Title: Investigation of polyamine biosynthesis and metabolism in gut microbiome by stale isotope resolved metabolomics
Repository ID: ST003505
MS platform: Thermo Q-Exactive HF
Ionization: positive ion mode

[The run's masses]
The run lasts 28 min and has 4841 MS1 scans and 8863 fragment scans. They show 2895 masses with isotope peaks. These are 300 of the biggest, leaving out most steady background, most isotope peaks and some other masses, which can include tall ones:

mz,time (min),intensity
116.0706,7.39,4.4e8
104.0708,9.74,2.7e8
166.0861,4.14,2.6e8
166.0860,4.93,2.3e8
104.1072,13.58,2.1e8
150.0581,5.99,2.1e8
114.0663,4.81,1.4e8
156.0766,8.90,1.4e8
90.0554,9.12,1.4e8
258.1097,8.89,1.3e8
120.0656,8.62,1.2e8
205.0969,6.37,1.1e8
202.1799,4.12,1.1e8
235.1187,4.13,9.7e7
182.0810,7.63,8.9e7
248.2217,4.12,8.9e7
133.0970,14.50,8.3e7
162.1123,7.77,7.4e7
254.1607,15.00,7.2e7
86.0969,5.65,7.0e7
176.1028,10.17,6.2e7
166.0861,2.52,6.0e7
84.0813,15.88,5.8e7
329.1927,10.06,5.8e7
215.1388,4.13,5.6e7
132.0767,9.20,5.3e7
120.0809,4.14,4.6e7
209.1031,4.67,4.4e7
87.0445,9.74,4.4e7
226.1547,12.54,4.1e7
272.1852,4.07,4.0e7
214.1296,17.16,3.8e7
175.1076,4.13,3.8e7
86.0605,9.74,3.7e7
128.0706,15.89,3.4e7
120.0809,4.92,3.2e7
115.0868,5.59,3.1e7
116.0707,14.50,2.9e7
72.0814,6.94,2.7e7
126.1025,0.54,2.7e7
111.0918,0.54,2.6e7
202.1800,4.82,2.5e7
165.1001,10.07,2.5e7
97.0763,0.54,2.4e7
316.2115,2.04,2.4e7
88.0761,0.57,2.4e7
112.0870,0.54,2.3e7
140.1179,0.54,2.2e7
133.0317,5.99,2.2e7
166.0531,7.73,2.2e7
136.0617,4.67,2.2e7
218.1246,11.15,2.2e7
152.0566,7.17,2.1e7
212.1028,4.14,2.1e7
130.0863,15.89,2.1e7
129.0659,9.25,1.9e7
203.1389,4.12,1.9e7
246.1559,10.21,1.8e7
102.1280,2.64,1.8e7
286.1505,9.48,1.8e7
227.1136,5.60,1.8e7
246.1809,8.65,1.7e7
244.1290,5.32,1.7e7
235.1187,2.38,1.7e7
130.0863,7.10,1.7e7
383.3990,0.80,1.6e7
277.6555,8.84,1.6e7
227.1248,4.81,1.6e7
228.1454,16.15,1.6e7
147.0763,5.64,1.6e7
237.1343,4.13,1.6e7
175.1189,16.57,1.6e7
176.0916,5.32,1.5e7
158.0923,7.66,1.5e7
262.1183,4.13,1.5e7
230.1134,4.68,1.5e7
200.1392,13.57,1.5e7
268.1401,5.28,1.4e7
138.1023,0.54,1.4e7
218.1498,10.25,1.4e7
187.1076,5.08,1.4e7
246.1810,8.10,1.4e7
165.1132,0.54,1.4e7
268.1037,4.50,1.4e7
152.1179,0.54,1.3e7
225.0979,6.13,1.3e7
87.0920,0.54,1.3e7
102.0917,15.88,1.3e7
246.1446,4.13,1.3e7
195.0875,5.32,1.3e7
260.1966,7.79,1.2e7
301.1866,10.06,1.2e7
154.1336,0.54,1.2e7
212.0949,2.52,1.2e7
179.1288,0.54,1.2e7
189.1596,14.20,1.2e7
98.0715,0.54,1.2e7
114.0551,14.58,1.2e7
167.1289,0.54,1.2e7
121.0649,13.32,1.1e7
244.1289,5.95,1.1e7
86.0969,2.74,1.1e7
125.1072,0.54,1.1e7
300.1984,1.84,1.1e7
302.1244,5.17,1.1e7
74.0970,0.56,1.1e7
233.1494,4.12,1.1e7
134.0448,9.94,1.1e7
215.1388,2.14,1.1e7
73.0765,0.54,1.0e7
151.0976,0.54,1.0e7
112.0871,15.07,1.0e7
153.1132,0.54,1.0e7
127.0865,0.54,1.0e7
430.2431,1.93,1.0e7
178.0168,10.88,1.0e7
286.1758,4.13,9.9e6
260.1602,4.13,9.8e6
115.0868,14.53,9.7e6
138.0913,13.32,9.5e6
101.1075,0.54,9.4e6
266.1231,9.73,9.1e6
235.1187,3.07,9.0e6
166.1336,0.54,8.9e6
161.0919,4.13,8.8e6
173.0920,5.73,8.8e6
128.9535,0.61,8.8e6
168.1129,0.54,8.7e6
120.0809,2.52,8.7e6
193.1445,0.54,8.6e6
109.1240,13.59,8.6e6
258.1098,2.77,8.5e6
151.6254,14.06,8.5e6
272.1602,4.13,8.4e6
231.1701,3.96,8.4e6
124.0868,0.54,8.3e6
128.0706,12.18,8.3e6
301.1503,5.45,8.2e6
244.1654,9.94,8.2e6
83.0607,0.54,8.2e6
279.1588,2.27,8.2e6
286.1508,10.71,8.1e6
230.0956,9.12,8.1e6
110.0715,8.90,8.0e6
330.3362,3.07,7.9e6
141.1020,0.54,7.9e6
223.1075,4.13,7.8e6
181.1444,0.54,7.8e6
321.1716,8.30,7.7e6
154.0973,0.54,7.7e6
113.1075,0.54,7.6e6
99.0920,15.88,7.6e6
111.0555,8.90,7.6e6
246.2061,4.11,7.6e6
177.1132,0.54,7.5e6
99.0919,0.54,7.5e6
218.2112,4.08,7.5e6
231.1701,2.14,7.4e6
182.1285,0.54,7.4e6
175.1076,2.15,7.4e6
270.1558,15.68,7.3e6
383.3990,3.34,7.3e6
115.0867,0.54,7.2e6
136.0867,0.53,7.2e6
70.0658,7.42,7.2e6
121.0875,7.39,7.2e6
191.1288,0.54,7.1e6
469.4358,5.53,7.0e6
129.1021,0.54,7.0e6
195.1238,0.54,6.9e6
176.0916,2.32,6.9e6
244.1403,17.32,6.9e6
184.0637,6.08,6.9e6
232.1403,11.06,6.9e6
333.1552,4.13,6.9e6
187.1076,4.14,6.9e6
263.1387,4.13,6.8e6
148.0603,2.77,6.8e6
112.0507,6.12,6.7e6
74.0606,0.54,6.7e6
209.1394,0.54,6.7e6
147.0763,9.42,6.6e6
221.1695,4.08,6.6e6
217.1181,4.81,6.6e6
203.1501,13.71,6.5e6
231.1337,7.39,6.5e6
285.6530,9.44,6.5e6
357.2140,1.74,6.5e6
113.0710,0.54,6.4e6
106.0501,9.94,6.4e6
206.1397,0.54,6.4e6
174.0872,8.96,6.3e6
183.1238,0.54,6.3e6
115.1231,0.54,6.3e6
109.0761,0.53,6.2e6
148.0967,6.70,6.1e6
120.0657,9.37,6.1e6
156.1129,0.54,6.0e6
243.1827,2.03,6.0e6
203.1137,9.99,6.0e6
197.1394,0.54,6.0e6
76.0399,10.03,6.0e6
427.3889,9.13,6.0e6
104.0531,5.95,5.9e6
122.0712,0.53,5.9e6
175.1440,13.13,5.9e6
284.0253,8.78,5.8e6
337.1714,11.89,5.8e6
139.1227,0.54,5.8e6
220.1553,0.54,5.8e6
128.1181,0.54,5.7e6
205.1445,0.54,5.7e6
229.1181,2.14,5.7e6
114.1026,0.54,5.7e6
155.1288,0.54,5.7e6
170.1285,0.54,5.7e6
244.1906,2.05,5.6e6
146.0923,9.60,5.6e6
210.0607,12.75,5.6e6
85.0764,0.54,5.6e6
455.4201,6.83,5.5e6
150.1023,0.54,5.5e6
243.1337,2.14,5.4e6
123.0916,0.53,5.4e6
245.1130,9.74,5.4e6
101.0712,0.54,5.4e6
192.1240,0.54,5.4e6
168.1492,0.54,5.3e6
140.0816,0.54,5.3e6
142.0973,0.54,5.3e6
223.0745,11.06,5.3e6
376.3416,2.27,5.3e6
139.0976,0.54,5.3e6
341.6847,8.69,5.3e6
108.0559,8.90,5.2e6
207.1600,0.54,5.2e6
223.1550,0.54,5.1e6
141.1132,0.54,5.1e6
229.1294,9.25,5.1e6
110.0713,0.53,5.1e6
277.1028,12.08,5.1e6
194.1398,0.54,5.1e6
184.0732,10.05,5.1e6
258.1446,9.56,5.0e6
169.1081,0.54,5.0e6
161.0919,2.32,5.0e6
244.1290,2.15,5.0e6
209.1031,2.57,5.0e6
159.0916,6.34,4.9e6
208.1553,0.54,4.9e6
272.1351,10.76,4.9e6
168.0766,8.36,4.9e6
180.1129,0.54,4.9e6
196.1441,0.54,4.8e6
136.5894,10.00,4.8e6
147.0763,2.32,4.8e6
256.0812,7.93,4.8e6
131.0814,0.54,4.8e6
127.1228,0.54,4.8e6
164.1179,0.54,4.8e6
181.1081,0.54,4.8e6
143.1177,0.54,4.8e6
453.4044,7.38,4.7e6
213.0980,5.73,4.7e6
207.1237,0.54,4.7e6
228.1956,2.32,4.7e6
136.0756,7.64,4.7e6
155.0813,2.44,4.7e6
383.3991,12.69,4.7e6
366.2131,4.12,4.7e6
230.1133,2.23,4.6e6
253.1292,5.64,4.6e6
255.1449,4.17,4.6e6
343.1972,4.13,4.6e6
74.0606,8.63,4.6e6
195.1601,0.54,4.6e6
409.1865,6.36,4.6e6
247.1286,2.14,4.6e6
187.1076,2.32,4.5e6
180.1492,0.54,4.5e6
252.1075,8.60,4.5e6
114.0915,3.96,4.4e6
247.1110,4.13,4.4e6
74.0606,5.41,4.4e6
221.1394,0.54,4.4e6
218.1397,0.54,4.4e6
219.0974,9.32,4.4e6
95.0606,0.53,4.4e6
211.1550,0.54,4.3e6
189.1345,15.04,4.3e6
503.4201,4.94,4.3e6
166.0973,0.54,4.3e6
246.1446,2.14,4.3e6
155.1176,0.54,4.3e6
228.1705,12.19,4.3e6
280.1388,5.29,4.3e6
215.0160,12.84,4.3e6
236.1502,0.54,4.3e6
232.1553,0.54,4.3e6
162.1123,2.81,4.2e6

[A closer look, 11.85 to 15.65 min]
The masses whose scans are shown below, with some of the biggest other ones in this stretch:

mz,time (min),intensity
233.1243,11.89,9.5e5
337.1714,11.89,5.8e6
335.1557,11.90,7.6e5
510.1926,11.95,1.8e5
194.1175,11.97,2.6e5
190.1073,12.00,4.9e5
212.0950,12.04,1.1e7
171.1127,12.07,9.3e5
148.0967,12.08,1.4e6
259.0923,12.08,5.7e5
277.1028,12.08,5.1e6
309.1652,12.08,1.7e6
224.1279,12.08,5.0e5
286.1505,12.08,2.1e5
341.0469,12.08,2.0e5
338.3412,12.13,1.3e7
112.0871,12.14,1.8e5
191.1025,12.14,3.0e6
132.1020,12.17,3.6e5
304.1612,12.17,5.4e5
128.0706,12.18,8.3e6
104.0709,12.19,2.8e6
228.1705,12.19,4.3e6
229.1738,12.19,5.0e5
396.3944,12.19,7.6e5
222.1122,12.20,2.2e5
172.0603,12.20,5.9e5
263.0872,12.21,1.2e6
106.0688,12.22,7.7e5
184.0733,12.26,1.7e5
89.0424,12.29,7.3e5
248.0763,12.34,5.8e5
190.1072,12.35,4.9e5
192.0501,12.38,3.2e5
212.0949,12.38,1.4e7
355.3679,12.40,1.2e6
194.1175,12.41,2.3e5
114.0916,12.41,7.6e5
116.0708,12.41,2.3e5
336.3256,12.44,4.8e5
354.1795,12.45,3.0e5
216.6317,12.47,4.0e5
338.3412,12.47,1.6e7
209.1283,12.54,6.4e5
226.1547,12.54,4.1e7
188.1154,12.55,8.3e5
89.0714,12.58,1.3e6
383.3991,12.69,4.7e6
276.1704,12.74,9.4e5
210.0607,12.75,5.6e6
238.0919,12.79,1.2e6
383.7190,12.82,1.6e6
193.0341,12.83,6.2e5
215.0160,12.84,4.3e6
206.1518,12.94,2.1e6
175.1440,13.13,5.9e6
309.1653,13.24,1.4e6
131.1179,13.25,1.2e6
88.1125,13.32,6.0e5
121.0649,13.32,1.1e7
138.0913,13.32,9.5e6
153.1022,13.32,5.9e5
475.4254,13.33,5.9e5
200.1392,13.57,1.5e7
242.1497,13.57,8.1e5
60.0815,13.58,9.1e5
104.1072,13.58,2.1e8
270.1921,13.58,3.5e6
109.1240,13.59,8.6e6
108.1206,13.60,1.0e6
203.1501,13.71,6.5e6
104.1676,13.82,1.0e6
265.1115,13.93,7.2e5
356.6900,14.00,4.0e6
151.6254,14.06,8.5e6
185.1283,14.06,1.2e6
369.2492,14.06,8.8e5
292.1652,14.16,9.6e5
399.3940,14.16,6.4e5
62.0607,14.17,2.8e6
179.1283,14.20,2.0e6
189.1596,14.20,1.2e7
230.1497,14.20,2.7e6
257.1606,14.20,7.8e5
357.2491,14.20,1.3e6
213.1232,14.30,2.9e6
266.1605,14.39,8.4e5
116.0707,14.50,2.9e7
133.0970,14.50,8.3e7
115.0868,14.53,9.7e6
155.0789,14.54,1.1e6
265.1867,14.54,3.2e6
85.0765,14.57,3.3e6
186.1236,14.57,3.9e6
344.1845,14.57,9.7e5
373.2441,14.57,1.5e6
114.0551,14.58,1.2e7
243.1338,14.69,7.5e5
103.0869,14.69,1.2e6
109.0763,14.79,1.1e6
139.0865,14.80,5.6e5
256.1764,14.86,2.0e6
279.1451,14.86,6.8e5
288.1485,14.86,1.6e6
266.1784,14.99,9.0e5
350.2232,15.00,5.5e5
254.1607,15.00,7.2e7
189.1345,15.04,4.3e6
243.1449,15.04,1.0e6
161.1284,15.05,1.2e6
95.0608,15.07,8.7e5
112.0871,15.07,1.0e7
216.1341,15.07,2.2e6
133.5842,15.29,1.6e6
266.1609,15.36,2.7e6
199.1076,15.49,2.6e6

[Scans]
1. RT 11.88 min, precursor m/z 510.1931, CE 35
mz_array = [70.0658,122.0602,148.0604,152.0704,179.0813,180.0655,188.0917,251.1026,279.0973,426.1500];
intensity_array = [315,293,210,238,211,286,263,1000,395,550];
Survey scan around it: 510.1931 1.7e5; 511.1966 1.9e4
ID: Small ions: 122.0602 C7H8NO+, 70.0658 C4H8N+. Formula: undetermined. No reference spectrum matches.

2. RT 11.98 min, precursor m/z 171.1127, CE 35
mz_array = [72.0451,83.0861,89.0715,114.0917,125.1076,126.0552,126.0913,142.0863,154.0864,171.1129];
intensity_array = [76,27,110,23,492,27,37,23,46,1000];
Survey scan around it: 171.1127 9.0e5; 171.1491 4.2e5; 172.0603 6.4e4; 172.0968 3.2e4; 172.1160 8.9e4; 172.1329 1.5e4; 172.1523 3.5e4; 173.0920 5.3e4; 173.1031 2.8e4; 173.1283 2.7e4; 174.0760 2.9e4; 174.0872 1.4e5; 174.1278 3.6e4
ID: The ion is C8H15N2O2+. Confidence 0.99.
Peaks: 171.1129: precursor; 154.0864: C8H12NO2+ loss of NH3; 142.0863: C7H12NO2+ loss of CH3N; 126.0913: C7H12NO+ loss of CH3NO; 126.0552: C6H8NO2+ loss of C2H7N; 125.1076: C7H13N2+ loss of CH2O2; 114.0917: C6H12NO+ loss of C2H3NO; 89.0715: C3H9N2O+ loss of C5H6O; 83.0861: C6H11+ loss of C2H4N2O2; 72.0451: C3H6NO+ loss of C5H9NO

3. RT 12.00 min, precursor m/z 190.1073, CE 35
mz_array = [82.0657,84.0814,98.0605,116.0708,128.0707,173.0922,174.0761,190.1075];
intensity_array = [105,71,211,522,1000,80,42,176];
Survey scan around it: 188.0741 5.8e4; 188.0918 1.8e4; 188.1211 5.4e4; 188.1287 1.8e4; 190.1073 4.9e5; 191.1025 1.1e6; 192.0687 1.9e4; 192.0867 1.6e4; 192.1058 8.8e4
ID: The ion is C8H16NO4+. Confidence 1.00.
Peaks: 190.1075: precursor; 174.0761: C7H12NO4+ loss of CH4; 128.0707: C6H10NO2+ loss of C2H6O2; 116.0708: C5H10NO2+ loss of C3H6O2; 98.0605: C5H8NO+ loss of C3H8O3; 84.0814: C5H10N+; 82.0657: C5H8N+

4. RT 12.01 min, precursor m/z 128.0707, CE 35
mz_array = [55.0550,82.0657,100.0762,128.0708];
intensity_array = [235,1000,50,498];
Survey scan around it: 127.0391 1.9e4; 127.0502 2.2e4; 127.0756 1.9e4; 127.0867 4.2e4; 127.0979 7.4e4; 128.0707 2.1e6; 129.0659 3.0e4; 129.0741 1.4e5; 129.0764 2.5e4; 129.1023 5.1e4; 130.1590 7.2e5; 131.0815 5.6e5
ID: The ion is C6H10NO2+. Confidence 1.00.
Peaks: 128.0708: precursor; 100.0762: C5H10NO+ loss of CO; 82.0657: C5H8N+ loss of CH2O2; 55.0550: C4H7+ loss of C2H3NO2
Chance of each structure: O=C(O)C1=NCCCC1 as [M+H]+ (8%); Isoguvacine, O=C(O)C1=CCNCC1 as [M+H]+ (7%); O=C(O)C1CCC(O)CN1 as [M+H-H2O]+ (4%); 4-Methylene-proline, C=C1CNC(C(=O)O)C1 as [M+H]+ (4%); other (77%)

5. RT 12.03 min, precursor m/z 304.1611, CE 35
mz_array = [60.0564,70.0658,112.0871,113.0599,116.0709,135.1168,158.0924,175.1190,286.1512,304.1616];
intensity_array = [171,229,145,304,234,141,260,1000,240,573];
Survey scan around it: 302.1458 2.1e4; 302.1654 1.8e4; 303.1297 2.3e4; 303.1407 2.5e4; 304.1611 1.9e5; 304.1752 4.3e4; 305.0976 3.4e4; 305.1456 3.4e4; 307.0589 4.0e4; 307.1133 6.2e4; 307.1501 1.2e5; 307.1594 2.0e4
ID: Ion C11H22N5O5+, likely [M+H]+ of C11H21N5O5; structure open. Confidence 0.97. Likely class: Carboxylic acids and derivatives.
Peaks: 304.1616: precursor; 286.1512: C11H20N5O4+ loss of H2O; 175.1190: C6H15N4O2+; 158.0924: C6H12N3O2+; 116.0709: C5H10NO2+; 113.0599: C6H9O2+; 112.0871: C5H10N3+; 70.0658: C4H8N+
Chance of each structure for C11H21N5O5 [M+H]+: gamma-Glutamylarginine, N=C(N)NCCCC(NC(=O)CCC(N)C(=O)O)C(=O)O (12%); other (88%)

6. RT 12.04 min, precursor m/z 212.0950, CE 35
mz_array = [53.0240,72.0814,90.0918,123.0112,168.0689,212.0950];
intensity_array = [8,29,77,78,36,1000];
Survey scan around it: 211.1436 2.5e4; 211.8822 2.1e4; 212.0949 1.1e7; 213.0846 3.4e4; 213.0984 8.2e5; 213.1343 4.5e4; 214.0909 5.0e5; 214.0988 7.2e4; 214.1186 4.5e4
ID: The ion is C7H18NO4S+. Confidence 1.00. Likely class: Organic sulfonic acids and derivatives.
Peaks: 212.0950: precursor; 168.0689: C5H14NO3S+ loss of C2H4O; 123.0112: C3H7O3S+ loss of C4H11NO; 90.0918: C4H12NO+; 72.0814: C4H10N+

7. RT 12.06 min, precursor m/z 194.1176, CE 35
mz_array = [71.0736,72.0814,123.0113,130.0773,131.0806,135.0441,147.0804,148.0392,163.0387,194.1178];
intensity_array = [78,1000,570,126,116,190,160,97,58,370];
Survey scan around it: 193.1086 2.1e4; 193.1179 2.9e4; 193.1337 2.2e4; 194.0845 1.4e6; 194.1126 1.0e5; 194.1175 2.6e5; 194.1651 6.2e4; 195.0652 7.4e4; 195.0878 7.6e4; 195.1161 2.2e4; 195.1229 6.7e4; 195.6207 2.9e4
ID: The ion is C11H16NO2+. Confidence 1.00.
Peaks: 194.1178: precursor; 147.0804: C10H11O+ loss of CH5NO; 135.0441: C8H7O2+ loss of C3H9N; 130.0773: C10H10+•; 72.0814: C4H10N+

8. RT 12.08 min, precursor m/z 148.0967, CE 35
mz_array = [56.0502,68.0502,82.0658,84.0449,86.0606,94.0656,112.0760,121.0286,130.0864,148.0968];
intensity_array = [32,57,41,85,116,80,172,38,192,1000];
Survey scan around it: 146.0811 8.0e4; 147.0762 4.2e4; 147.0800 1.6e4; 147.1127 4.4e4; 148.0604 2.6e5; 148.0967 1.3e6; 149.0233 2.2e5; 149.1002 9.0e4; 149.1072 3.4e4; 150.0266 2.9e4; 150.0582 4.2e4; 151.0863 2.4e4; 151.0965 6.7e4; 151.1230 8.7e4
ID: The ion is C6H14NO3+. Confidence 1.00. Likely class: Piperidines.
Peaks: 148.0968: precursor; 130.0864: C6H12NO2+ loss of H2O; 112.0760: C6H10NO+ loss of 2 H2O; 94.0656: C6H8N+ loss of 3 H2O; 86.0606: C4H8NO+ loss of C2H6O2; 84.0449: C4H6NO+; 82.0658: C5H8N+; 68.0502: C4H6N+; 56.0502: C3H6N+ loss of C3H8O3

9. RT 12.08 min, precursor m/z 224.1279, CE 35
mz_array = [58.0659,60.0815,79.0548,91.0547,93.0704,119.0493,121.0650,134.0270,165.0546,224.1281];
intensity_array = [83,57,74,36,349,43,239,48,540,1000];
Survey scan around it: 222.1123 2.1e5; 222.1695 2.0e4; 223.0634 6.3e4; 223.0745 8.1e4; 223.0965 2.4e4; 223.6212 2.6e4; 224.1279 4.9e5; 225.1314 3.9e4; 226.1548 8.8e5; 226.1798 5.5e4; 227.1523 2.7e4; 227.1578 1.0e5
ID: The ion is C12H18NO3+. Confidence 1.00.
Peaks: 224.1281: precursor; 165.0546: C9H9O3+ loss of C3H9N; 121.0650: C8H9O+; 119.0493: C8H7O+; 93.0704: C7H9+; 91.0547: C7H7+; 79.0548: C6H7+; 60.0815: C3H10N+; 58.0659: C3H8N+
Chance of each structure for C12H18NO3 [M]+: tyrosine betaine, C[N+](C)(C)C(Cc1ccc(O)cc1)C(=O)O (10%); C[N+](C)(C)CC(OC(=O)O)c1ccccc1 (in silico) (5%); other (85%)

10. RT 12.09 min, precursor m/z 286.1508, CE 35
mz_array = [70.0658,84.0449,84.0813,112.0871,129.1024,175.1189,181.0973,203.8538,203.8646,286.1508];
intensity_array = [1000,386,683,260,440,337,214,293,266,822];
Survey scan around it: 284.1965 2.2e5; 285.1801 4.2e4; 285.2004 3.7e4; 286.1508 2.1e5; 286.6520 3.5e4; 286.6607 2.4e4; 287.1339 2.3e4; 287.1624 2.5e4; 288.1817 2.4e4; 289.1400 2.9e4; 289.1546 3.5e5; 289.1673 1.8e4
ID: The ion is C11H20N5O4+. Another ion of the same compound would help confirm this. Confidence 0.96.
Peaks: 286.1508: precursor; 181.0973: C9H13N2O2+; 175.1189: C6H15N4O2+; 129.1024: C6H13N2O+; 112.0871: C5H10N3+; 84.0813: C5H10N+; 84.0449: C4H6NO+; 70.0658: C4H8N+

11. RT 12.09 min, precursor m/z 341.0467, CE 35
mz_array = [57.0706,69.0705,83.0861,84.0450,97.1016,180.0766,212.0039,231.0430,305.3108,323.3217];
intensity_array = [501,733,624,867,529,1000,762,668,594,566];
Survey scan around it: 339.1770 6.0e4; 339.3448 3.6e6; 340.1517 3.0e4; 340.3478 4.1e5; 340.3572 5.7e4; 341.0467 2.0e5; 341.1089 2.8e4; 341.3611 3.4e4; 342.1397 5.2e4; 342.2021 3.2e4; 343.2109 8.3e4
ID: Ion C10H17N2O7S2+, likely [M+H]+ of C10H16N2O7S2; structure open. Confidence 0.72. The spectrum may be mixed.
Peaks: 231.0430: C8H11N2O4S+; 97.1016: C7H13+; 84.0450: C4H6NO+; 83.0861: C6H11+; 69.0705: C5H9+; 57.0706: C4H9+
Chance of each structure for C10H16N2O7S2 [M+H]+: NC(CCC(=O)NC(CSSCC(=O)O)C(=O)O)C(=O)O (in silico) (11%); other (89%)

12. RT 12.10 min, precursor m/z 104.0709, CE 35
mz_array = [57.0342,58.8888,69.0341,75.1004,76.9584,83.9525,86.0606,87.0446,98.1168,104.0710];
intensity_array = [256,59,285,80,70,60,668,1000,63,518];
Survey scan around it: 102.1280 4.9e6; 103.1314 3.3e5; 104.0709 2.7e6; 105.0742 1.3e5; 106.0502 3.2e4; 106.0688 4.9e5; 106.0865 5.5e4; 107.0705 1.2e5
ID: Ion C4H10NO2+, likely [M+H]+ of C4H9NO2; structure open. Confidence 0.92.
Peaks: 104.0710: precursor; 87.0446: C4H7O2+ loss of NH3; 86.0606: C4H8NO+ loss of H2O; 69.0341: C4H5O+ loss of H2O + NH3; 57.0342: C3H5O+ loss of CH5NO
Chance of each structure for C4H9NO2 [M+H]+: gamma-Aminobutyric acid, NCCCC(=O)O (40%); other (60%)

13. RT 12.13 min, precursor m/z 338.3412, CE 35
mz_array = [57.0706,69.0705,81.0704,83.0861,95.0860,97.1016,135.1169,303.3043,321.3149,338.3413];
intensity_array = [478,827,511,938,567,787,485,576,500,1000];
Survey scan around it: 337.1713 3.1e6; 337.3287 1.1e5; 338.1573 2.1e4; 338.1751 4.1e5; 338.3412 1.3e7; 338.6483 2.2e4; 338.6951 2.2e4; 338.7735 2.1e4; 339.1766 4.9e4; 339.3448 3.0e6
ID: [M+H]+ of FA 22:1 amide, C22H43NO; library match, given at the level the spectrum supports. (fatty acid amide).
Peaks: 338.3413: precursor; 321.3149: C22H41O+ loss of NH3; 303.3043: C22H39+ loss of H2O + NH3; 135.1169: C10H15+; 97.1016: C7H13+; 95.0860: C7H11+; 83.0861: C6H11+; 81.0704: C6H9+; 69.0705: C5H9+; 57.0706: C4H9+

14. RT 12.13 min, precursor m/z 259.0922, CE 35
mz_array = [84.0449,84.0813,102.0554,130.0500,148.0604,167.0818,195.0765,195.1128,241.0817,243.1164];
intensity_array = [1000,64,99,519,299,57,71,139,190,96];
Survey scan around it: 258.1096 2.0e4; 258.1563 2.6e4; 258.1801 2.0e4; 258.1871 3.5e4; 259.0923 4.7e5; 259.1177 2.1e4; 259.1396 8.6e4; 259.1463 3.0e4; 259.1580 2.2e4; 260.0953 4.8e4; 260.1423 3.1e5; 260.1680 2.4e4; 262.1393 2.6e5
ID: The ion is C10H15N2O6+. Confidence 1.00. Likely class: Carboxylic acids and derivatives. May be an in-source fragment.
Peaks: 241.0817: C10H13N2O5+ loss of H2O; 195.0765: C9H11N2O3+ loss of CH2O2 + H2O; 167.0818: C8H11N2O2+ loss of C2H4O4; 148.0604: C5H10NO4+; 130.0500: C5H8NO3+; 102.0554: C4H8NO2+; 84.0813: C5H10N+; 84.0449: C4H6NO+

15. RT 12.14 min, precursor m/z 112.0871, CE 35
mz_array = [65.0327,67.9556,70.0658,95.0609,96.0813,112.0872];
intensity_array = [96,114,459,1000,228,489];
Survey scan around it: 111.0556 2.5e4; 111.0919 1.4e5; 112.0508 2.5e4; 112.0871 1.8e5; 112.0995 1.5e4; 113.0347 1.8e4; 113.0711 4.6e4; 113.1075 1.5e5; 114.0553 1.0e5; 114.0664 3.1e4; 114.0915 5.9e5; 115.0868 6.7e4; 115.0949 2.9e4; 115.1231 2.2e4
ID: Ion C5H10N3+, likely [M+H]+ of C5H9N3; structure open. Confidence 0.97.
Peaks: 112.0872: precursor; 95.0609: C5H7N2+ loss of NH3; 70.0658: C4H8N+ loss of CH2N2
Chance of each structure for C5H9N3 [M+H]+: Histamine, NCCc1c[nH]cn1 (40%); other (60%)

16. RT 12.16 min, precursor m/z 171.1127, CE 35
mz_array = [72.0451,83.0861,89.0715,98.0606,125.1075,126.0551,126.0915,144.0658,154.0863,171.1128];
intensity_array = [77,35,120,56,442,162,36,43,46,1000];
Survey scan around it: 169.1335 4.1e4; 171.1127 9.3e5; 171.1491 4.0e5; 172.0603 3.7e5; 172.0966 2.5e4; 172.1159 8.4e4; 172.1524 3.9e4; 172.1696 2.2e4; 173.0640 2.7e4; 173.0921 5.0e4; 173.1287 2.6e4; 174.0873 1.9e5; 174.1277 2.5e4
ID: Ion C8H15N2O2+, likely [M+H]+ of C8H14N2O2; structure open. Confidence 0.81. Likely class: Carboxylic acids and derivatives.
Peaks: 171.1128: precursor; 154.0863: C8H12NO2+ loss of NH3; 126.0915: C7H12NO+ loss of CH3NO; 126.0551: C6H8NO2+ loss of C2H7N; 125.1075: C7H13N2+ loss of CH2O2; 98.0606: C5H8NO+ loss of C3H7NO; 89.0715: C3H9N2O+ loss of C5H6O; 83.0861: C6H11+ loss of C2H4N2O2; 72.0451: C3H6NO+ loss of C5H9NO

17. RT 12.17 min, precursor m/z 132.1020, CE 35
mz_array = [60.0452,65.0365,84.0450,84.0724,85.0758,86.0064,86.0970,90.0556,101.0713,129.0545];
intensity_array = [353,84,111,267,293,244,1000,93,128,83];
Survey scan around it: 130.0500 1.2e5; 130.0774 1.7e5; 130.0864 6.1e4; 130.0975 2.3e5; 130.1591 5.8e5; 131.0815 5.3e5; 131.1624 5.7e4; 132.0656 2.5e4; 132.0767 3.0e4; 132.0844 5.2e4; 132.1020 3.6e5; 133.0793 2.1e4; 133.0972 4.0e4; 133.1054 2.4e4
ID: The ion is C6H14NO2+. Confidence 0.94.
Peaks: 90.0556: C3H8NO2+ loss of C3H6; 86.0970: C5H12N+ loss of CH2O2; 84.0450: C4H6NO+; 60.0452: C2H6NO+ loss of C4H8O
Chance of each structure for C6H13NO2 [M+H]+: Leucine, CC(C)CC(N)C(=O)O (13%); Isoleucine, CCC(C)C(N)C(=O)O (4%); other (83%)

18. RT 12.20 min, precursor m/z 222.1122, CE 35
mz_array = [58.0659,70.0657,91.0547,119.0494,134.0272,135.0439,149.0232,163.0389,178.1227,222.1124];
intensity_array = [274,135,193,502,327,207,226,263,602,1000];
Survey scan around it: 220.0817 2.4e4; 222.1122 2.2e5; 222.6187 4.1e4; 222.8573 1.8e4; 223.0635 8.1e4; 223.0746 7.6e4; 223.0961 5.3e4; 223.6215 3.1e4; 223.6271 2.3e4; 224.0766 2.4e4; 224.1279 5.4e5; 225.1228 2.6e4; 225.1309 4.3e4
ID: The ion is C12H16NO3+. A better scan would help confirm this. Confidence 0.97.
Peaks: 222.1124: precursor; 178.1227: C11H16NO+ loss of CO2; 163.0389: C9H7O3+ loss of C3H9N; 149.0232: C8H5O3+ loss of C4H11N; 135.0439: C8H7O2+ loss of C4H9NO; 119.0494: C8H7O+; 91.0547: C7H7+; 70.0657: C4H8N+; 58.0659: C3H8N+

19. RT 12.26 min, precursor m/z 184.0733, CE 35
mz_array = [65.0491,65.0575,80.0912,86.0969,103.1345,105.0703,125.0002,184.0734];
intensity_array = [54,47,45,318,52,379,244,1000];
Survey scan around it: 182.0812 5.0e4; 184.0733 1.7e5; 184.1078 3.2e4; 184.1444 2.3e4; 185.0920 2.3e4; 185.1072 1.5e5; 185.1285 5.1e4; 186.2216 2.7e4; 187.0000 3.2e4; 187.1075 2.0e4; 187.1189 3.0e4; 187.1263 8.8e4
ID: Tentative composition C5H15NO4P+. Confidence 0.69.
Peaks: 184.0734: precursor; 125.0002: C2H6O4P+ loss of C3H9N; 86.0969: C5H12N+ loss of H3PO4

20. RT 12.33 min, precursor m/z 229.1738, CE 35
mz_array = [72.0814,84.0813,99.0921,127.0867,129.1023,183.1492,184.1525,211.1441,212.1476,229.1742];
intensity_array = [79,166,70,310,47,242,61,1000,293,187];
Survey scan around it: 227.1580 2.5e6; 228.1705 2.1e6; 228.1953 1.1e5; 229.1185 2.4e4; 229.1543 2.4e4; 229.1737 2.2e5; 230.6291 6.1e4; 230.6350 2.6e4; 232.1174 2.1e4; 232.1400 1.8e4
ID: Ion C11H22N3O2+, likely [M+H]+ of C11H21N3O2; structure open. The selected precursor is its M+1 isotope peak. Confidence 0.85.

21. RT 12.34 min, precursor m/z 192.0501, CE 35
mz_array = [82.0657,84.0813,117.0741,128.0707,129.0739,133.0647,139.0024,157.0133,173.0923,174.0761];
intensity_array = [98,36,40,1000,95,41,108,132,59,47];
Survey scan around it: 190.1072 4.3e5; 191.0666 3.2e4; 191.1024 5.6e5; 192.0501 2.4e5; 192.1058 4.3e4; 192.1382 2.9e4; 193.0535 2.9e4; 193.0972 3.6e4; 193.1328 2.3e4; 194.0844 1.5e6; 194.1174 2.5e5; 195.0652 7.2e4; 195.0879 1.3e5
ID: Tentative composition C6H10NO6+.

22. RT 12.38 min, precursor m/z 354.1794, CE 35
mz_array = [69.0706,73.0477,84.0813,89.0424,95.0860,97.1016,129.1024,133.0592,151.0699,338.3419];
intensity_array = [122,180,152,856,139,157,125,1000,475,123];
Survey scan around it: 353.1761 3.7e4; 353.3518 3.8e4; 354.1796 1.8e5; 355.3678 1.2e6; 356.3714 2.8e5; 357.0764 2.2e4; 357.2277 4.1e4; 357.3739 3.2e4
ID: Small ions: 129.1024 C6H13N2O+, 97.1016 C7H13+, 95.0860 C7H11+, 84.0813 C5H10N+. Formula: undetermined. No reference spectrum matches.

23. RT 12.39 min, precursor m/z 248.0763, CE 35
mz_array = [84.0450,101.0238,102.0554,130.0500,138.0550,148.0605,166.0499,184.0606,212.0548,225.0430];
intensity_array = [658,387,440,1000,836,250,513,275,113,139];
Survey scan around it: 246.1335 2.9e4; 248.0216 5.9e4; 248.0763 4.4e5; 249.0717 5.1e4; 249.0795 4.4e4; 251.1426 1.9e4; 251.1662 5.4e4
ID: [M+H]+ of C9H13NO7; best candidate, uncertain: N(2)-Succinylglutamate, O=C(O)CCC(=O)NC(CCC(=O)O)C(=O)O. Confidence 0.63. Likely class: Carboxylic acids and derivatives.
Peaks: 184.0606: C8H10NO4+ loss of CH2O2 + H2O; 166.0499: C8H8NO3+; 148.0605: C5H10NO4+; 138.0550: C7H8NO2+; 130.0500: C5H8NO3+; 102.0554: C4H8NO2+; 101.0238: C4H5O3+; 84.0450: C4H6NO+
Chance of each structure for C9H13NO7 [M+H]+: N(2)-Succinylglutamate, O=C(O)CCC(=O)NC(CCC(=O)O)C(=O)O (63%); other (37%)

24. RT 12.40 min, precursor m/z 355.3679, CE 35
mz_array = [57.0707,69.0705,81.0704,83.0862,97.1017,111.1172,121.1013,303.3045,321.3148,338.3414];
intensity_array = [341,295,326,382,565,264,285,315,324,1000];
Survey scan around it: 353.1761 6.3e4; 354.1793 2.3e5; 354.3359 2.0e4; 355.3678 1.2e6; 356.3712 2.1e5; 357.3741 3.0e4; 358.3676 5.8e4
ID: Tentatively the lipid FA 22:1 amide (C22H43NO, [M+NH4]+). Confidence 0.83.
Peaks: 338.3414: C22H44NO+ loss of NH3; 121.1013: C9H13+; 111.1172: C8H15+; 97.1017: C7H13+; 83.0862: C6H11+; 81.0704: C6H9+; 69.0705: C5H9+; 57.0707: C4H9+

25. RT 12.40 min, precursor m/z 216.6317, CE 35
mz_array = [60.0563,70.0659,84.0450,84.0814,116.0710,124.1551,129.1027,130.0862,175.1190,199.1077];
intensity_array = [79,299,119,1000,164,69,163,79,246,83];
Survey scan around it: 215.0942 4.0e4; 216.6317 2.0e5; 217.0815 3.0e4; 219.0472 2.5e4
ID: Formula: undetermined. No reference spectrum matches.

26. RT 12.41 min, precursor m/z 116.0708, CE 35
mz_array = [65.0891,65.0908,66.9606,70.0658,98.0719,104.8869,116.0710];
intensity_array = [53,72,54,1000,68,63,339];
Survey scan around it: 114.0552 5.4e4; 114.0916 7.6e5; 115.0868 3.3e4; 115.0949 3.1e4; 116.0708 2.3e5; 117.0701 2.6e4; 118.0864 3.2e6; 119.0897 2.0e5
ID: Ion C5H10NO2+, likely [M+H]+ of C5H9NO2; structure open. Confidence 0.74. Likely class: Carboxylic acids and derivatives.
Peaks: 116.0710: precursor; 70.0658: C4H8N+ loss of CH2O2
Chance of each structure for C5H9NO2 [M+H]+: Proline, O=C(O)C1CCCN1 (26%); other (74%)

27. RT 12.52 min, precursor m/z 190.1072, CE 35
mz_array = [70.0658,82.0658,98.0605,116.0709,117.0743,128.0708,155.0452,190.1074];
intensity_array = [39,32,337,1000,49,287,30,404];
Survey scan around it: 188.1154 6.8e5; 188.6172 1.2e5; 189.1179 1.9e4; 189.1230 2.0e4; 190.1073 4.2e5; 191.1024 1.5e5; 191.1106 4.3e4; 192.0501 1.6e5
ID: The ion is C8H16NO4+. Confidence 1.00. Likely class: Carboxylic acids and derivatives.
Peaks: 190.1074: precursor; 128.0708: C6H10NO2+ loss of C2H6O2; 116.0709: C5H10NO2+ loss of C3H6O2; 98.0605: C5H8NO+ loss of C3H8O3

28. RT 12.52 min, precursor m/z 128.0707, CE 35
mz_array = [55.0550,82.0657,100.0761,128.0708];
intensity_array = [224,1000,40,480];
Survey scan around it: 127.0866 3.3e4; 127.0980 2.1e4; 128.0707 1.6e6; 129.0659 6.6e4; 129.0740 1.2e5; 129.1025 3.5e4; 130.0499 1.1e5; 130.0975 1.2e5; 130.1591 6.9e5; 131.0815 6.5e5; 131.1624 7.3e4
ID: The ion is C6H10NO2+. May be an in-source fragment. Confidence 1.00.
Peaks: 128.0708: precursor; 100.0761: C5H10NO+ loss of CO; 82.0657: C5H8N+ loss of CH2O2; 55.0550: C4H7+ loss of C2H3NO2

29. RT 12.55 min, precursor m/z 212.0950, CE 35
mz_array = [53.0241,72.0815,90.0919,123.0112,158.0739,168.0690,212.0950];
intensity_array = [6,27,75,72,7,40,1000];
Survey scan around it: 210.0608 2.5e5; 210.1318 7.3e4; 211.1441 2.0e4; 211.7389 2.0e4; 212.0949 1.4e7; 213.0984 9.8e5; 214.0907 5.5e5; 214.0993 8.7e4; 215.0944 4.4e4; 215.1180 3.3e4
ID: The ion is C7H18NO4S+. Confidence 1.00. Likely class: Organic sulfonic acids and derivatives.
Peaks: 212.0950: precursor; 168.0690: C5H14NO3S+ loss of C2H4O; 123.0112: C3H7O3S+ loss of C4H11NO; 90.0919: C4H12NO+; 72.0815: C4H10N+

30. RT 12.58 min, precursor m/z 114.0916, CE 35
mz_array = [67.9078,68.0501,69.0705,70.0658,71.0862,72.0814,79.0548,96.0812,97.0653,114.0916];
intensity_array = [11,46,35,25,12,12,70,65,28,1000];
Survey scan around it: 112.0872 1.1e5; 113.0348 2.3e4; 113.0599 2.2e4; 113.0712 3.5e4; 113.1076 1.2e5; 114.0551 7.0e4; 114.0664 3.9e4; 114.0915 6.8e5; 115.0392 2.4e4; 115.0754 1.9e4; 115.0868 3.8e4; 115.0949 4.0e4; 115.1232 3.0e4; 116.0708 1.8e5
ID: The ion is C6H12NO+. Confidence 1.00.
Peaks: 114.0916: precursor; 97.0653: C6H9O+ loss of NH3; 96.0812: C6H10N+ loss of H2O; 79.0548: C6H7+ loss of H2O + NH3; 72.0814: C4H10N+ loss of C2H2O; 71.0862: C5H11+ loss of HNCO; 70.0658: C4H8N+ loss of C2H4O; 69.0705: C5H9+ loss of CH3NO; 68.0501: C4H6N+ loss of C2H6O

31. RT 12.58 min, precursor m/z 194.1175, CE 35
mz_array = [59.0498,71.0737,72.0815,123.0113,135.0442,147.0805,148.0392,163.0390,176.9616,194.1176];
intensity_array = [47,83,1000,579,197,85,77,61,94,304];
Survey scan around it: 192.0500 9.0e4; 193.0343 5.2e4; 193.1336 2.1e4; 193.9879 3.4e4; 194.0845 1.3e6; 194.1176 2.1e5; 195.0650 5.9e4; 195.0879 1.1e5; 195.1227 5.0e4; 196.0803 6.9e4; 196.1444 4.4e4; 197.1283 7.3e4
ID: The ion is C11H16NO2+. Confidence 1.00.
Peaks: 194.1176: precursor; 147.0805: C10H11O+ loss of CH5NO; 135.0442: C8H7O2+ loss of C3H9N; 72.0815: C4H10N+; 59.0498: C3H7O+

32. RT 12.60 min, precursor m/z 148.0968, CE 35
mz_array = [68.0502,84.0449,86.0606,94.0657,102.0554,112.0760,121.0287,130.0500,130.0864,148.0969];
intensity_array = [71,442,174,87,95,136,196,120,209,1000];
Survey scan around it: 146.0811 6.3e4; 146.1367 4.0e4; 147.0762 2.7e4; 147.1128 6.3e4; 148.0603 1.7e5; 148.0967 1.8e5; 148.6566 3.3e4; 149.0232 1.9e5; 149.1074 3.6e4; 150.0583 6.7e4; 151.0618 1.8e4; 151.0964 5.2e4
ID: The ion is C6H14NO3+. Confidence 1.00. Likely class: Piperidines.
Peaks: 148.0969: precursor; 130.0864: C6H12NO2+ loss of H2O; 112.0760: C6H10NO+ loss of 2 H2O; 102.0554: C4H8NO2+ loss of C2H6O; 94.0657: C6H8N+ loss of 3 H2O; 86.0606: C4H8NO+ loss of C2H6O2; 84.0449: C4H6NO+; 68.0502: C4H6N+

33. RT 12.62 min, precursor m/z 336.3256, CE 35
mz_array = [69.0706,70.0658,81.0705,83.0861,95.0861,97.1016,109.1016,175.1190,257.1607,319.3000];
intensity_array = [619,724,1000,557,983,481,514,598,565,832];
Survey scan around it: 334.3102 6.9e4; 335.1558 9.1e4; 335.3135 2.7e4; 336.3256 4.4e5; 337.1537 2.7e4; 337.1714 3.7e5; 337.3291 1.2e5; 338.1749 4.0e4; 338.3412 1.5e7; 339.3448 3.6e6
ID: The ion is C22H42NO+. Confidence 0.94.
Peaks: 319.3000: C22H39O+ loss of NH3; 109.1016: C8H13+; 97.1016: C7H13+; 95.0861: C7H11+; 83.0861: C6H11+; 81.0705: C6H9+; 70.0658: C4H8N+; 69.0706: C5H9+

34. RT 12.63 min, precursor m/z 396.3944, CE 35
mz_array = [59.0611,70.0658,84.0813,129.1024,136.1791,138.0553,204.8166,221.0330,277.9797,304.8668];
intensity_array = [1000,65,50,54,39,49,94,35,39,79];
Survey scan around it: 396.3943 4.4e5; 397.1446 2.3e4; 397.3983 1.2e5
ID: The ion is C24H50N3O+. Another ion of the same compound would help confirm this. Confidence 0.95.
Peaks: 129.1024: C6H13N2O+; 84.0813: C5H10N+; 70.0658: C4H8N+; 59.0611: C2H7N2+

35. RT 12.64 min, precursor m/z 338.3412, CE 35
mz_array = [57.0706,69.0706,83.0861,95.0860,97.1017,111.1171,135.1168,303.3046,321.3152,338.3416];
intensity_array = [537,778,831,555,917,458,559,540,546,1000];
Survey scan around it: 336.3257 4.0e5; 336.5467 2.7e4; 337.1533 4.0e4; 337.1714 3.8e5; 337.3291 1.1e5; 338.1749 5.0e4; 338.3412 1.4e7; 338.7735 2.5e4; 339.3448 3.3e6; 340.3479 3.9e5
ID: [M+H]+ of FA 22:1 amide, C22H43NO; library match, given at the level the spectrum supports. Class: fatty acid amide.
Peaks: 338.3416: precursor; 321.3152: C22H41O+ loss of NH3; 303.3046: C22H39+ loss of H2O + NH3; 135.1168: C10H15+; 111.1171: C8H15+; 97.1017: C7H13+; 95.0860: C7H11+; 83.0861: C6H11+; 69.0706: C5H9+; 57.0706: C4H9+

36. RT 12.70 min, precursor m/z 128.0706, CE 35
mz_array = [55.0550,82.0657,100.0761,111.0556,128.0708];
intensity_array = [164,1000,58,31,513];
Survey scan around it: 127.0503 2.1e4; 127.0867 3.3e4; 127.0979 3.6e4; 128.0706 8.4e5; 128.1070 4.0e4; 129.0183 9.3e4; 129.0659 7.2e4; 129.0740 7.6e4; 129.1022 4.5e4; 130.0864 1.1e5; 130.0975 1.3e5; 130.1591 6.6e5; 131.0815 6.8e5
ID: The ion is C6H10NO2+. Confidence 1.00.
Peaks: 128.0708: precursor; 100.0761: C5H10NO+ loss of CO; 82.0657: C5H8N+ loss of CH2O2; 55.0550: C4H7+ loss of C2H3NO2
Chance of each structure: O=C(O)C1=NCCCC1 as [M+H]+ (16%); Isoguvacine, O=C(O)C1=CCNCC1 as [M+H]+ (7%); O=C(O)C1CCC(O)CN1 as [M+H-H2O]+ (4%); 4-Methylene-proline, C=C1CNC(C(=O)O)C1 as [M+H]+ (4%); other (69%)

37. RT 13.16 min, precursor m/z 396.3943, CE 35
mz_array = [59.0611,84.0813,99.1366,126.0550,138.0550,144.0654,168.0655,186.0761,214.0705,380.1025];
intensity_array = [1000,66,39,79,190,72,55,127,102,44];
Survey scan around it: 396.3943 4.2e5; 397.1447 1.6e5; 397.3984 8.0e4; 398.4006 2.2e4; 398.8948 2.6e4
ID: The ion is C24H50N3O+. Another ion of the same compound would help confirm this. Confidence 0.95.
Peaks: 84.0813: C5H10N+; 59.0611: C2H7N2+

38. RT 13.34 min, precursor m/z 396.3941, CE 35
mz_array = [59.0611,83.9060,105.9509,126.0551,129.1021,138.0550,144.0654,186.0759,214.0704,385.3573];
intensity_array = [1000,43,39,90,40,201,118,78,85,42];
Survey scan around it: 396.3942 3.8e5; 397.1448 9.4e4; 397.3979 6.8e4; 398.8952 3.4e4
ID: The ion is C24H50N3O+. Another ion of the same compound would help confirm this. Confidence 0.95.
Peaks: 59.0611: C2H7N2+

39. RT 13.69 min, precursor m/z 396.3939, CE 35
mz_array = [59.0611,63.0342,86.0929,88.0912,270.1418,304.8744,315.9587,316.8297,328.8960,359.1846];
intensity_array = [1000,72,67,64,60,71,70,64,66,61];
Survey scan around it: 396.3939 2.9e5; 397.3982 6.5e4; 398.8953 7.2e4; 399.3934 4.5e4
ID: Tentative composition C24H50N3O+. Another ion of the same compound would help confirm this. Confidence 0.79.
Peaks: 59.0611: C2H7N2+

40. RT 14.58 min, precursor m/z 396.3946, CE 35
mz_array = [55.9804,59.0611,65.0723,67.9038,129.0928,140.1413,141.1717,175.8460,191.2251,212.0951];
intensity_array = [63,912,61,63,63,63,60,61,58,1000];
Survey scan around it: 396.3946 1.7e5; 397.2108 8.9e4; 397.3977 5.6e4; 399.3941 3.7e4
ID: Tentative composition C24H50N3O+. Another ion of the same compound would help confirm this.

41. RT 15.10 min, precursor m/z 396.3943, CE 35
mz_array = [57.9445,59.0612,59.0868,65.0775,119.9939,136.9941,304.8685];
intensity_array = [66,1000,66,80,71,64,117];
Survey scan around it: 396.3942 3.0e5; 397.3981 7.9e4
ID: The ion is C24H50N3O+. Another ion of the same compound would help confirm this. Confidence 0.94.
Peaks: 59.0612: C2H7N2+

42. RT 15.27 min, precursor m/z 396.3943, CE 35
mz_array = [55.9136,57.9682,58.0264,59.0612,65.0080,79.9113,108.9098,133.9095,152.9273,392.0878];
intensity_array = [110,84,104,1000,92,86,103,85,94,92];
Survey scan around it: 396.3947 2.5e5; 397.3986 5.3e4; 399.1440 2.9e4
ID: The ion is C24H50N3O+. Another ion of the same compound would help confirm this. Confidence 0.94.
Peaks: 59.0612: C2H7N2+

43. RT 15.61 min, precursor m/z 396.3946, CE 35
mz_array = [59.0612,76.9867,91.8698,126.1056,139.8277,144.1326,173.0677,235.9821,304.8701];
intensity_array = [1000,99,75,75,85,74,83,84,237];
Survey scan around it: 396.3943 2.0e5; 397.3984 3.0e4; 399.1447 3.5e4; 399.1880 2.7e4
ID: Tentative composition C24H50N3O+. Another ion of the same compound would help confirm this. Confidence 0.79.
Peaks: 59.0612: C2H7N2+

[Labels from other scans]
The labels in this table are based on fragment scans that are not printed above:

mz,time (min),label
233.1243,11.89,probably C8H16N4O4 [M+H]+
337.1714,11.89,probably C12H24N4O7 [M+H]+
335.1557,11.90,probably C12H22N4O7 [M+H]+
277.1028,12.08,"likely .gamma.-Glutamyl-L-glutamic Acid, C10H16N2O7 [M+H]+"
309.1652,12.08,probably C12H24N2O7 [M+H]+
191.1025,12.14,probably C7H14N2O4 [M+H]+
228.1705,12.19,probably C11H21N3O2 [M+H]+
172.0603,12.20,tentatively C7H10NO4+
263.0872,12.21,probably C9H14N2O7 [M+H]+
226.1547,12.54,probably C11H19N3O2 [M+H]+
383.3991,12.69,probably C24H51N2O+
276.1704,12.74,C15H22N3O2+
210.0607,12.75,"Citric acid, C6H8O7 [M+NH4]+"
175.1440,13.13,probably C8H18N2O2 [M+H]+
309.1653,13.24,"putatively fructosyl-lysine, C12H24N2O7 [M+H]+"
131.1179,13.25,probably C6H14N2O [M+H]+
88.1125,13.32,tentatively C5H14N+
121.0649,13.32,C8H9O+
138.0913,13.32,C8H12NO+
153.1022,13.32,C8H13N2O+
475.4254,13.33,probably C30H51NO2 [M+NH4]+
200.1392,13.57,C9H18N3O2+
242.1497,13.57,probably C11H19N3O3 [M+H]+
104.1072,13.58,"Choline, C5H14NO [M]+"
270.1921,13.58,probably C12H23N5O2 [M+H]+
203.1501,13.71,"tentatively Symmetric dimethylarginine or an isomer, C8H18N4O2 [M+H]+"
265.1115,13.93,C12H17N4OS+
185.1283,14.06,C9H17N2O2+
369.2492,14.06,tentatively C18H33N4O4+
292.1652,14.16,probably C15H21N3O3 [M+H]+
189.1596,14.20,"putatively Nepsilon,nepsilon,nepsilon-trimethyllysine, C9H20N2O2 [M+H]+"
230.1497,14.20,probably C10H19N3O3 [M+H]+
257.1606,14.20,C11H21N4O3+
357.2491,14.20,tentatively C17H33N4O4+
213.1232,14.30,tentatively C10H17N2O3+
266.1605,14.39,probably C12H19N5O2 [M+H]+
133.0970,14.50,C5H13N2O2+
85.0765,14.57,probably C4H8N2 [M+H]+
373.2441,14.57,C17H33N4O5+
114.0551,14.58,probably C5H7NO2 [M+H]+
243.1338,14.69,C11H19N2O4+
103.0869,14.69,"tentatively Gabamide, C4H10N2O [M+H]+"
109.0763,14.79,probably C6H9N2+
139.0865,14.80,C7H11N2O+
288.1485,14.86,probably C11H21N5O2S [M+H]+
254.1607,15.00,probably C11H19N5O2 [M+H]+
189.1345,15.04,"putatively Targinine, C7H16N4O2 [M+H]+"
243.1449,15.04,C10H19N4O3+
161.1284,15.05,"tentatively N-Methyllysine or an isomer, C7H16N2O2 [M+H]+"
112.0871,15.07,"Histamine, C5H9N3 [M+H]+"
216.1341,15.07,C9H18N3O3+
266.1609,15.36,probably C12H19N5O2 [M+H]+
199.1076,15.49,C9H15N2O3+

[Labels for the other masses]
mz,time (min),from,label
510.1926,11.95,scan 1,no label
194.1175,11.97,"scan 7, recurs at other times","C11H16NO2+ (perhaps background, or a peak's tail)"
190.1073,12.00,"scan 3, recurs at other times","C8H16NO4+ (perhaps background, or a peak's tail)"
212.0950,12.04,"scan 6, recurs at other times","C7H18NO4S+ (perhaps background, or a peak's tail)"
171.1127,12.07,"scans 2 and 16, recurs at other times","probably C8H14N2O2 [M+H]+ (perhaps background, or a peak's tail)"
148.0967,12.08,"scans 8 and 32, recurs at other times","C6H14NO3+ (perhaps background, or a peak's tail)"
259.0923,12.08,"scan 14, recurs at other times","C10H15N2O6+ (perhaps background, or a peak's tail)"
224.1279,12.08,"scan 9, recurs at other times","C12H18NO3+ (perhaps background, or a peak's tail)"
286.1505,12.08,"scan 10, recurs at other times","probably C11H20N5O4+ (perhaps background, or a peak's tail)"
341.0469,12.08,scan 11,probably C10H16N2O7S2 [M+H]+ (the spectrum may be mixed)
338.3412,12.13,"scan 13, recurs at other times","putatively FA 22:1 amide, C22H43NO [M+H]+, usually a lab contaminant (perhaps background, or a peak's tail)"
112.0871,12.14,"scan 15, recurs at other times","probably C5H9N3 [M+H]+ (perhaps background, or a peak's tail)"
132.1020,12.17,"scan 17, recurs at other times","C6H14NO2+ (perhaps background, or a peak's tail)"
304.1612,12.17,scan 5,probably C11H21N5O5 [M+H]+
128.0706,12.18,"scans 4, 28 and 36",C6H10NO2+
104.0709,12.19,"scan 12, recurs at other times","probably C4H9NO2 [M+H]+ (perhaps background, or a peak's tail)"
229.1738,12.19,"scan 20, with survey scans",probably an isotope peak of 228.1705
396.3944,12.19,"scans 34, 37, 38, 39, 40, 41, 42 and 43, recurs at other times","probably C24H50N3O+ (perhaps background, or a peak's tail)"
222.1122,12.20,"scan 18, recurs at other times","probably C12H16NO3+ (perhaps background, or a peak's tail)"
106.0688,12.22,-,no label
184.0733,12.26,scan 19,tentatively C5H15NO4P+
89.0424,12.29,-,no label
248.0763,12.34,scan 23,"tentatively N(2)-Succinylglutamate, C9H13NO7 [M+H]+"
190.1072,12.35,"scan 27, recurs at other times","C8H16NO4+ (perhaps background, or a peak's tail)"
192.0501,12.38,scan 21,tentatively C6H10NO6+
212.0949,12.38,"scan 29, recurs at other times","C7H18NO4S+ (perhaps background, or a peak's tail)"
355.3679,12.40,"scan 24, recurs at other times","tentatively FA 22:1 amide, C22H43NO [M+NH4]+, usually a lab contaminant (perhaps background, or a peak's tail)"
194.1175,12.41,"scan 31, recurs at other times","C11H16NO2+ (perhaps background, or a peak's tail)"
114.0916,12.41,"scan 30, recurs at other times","C6H12NO+ (perhaps background, or a peak's tail)"
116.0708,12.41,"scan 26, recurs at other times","probably C5H9NO2 [M+H]+ (perhaps background, or a peak's tail)"
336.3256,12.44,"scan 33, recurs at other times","C22H42NO+ (perhaps background, or a peak's tail)"
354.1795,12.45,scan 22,no label
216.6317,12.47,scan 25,no label
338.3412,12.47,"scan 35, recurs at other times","putatively FA 22:1 amide, C22H43NO [M+H]+, usually a lab contaminant (perhaps background, or a peak's tail)"
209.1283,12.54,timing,probably [M+H-NH3]+ of the molecule that gives 226.1547 (C11H19N3O2)
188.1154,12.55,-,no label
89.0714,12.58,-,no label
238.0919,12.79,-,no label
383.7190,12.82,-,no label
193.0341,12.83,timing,probably [M+H]+ of the molecule that gives 210.0607 (Citric acid)
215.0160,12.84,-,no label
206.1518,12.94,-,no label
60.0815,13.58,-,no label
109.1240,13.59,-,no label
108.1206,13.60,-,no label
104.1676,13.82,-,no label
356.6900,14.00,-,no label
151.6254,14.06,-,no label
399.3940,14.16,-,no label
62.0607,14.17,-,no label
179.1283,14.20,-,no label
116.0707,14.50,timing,probably [M+H-NH3]+ of the molecule that gives 133.0970 (C5H12N2O2)
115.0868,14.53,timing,probably [M+H-H2O]+ of the molecule that gives 133.0970 (C5H12N2O2)
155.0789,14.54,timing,probably [M+Na]+ of the molecule that gives 133.0970 (C5H12N2O2)
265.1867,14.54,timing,probably [2M+H]+ of the molecule that gives 133.0970 (C5H12N2O2)
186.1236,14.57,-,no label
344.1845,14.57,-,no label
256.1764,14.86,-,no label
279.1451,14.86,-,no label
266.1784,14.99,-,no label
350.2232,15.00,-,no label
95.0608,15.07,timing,probably [M+H-NH3]+ of the molecule that gives 112.0871 (Histamine)
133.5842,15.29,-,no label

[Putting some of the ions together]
- At 12.54 min, 2 masses probably come from one molecule, C11H19N3O2: 226.1547 [M+H]+ and 209.1283 [M+H-NH3]+.
- At 12.75 min, 2 masses probably come from one molecule, Citric acid (C6H8O7): 210.0607 [M+NH4]+ and 193.0341 [M+H]+.
- At 14.50 min, 5 masses probably come from one molecule, C5H12N2O2: 133.0970 [M+H]+, 155.0789 [M+Na]+, 115.0868 [M+H-H2O]+, 265.1867 [2M+H]+ and 116.0707 [M+H-NH3]+.
- At 15.07 min, 2 masses probably come from one molecule, Histamine (C5H9N3): 112.0871 [M+H]+ and 95.0608 [M+H-NH3]+.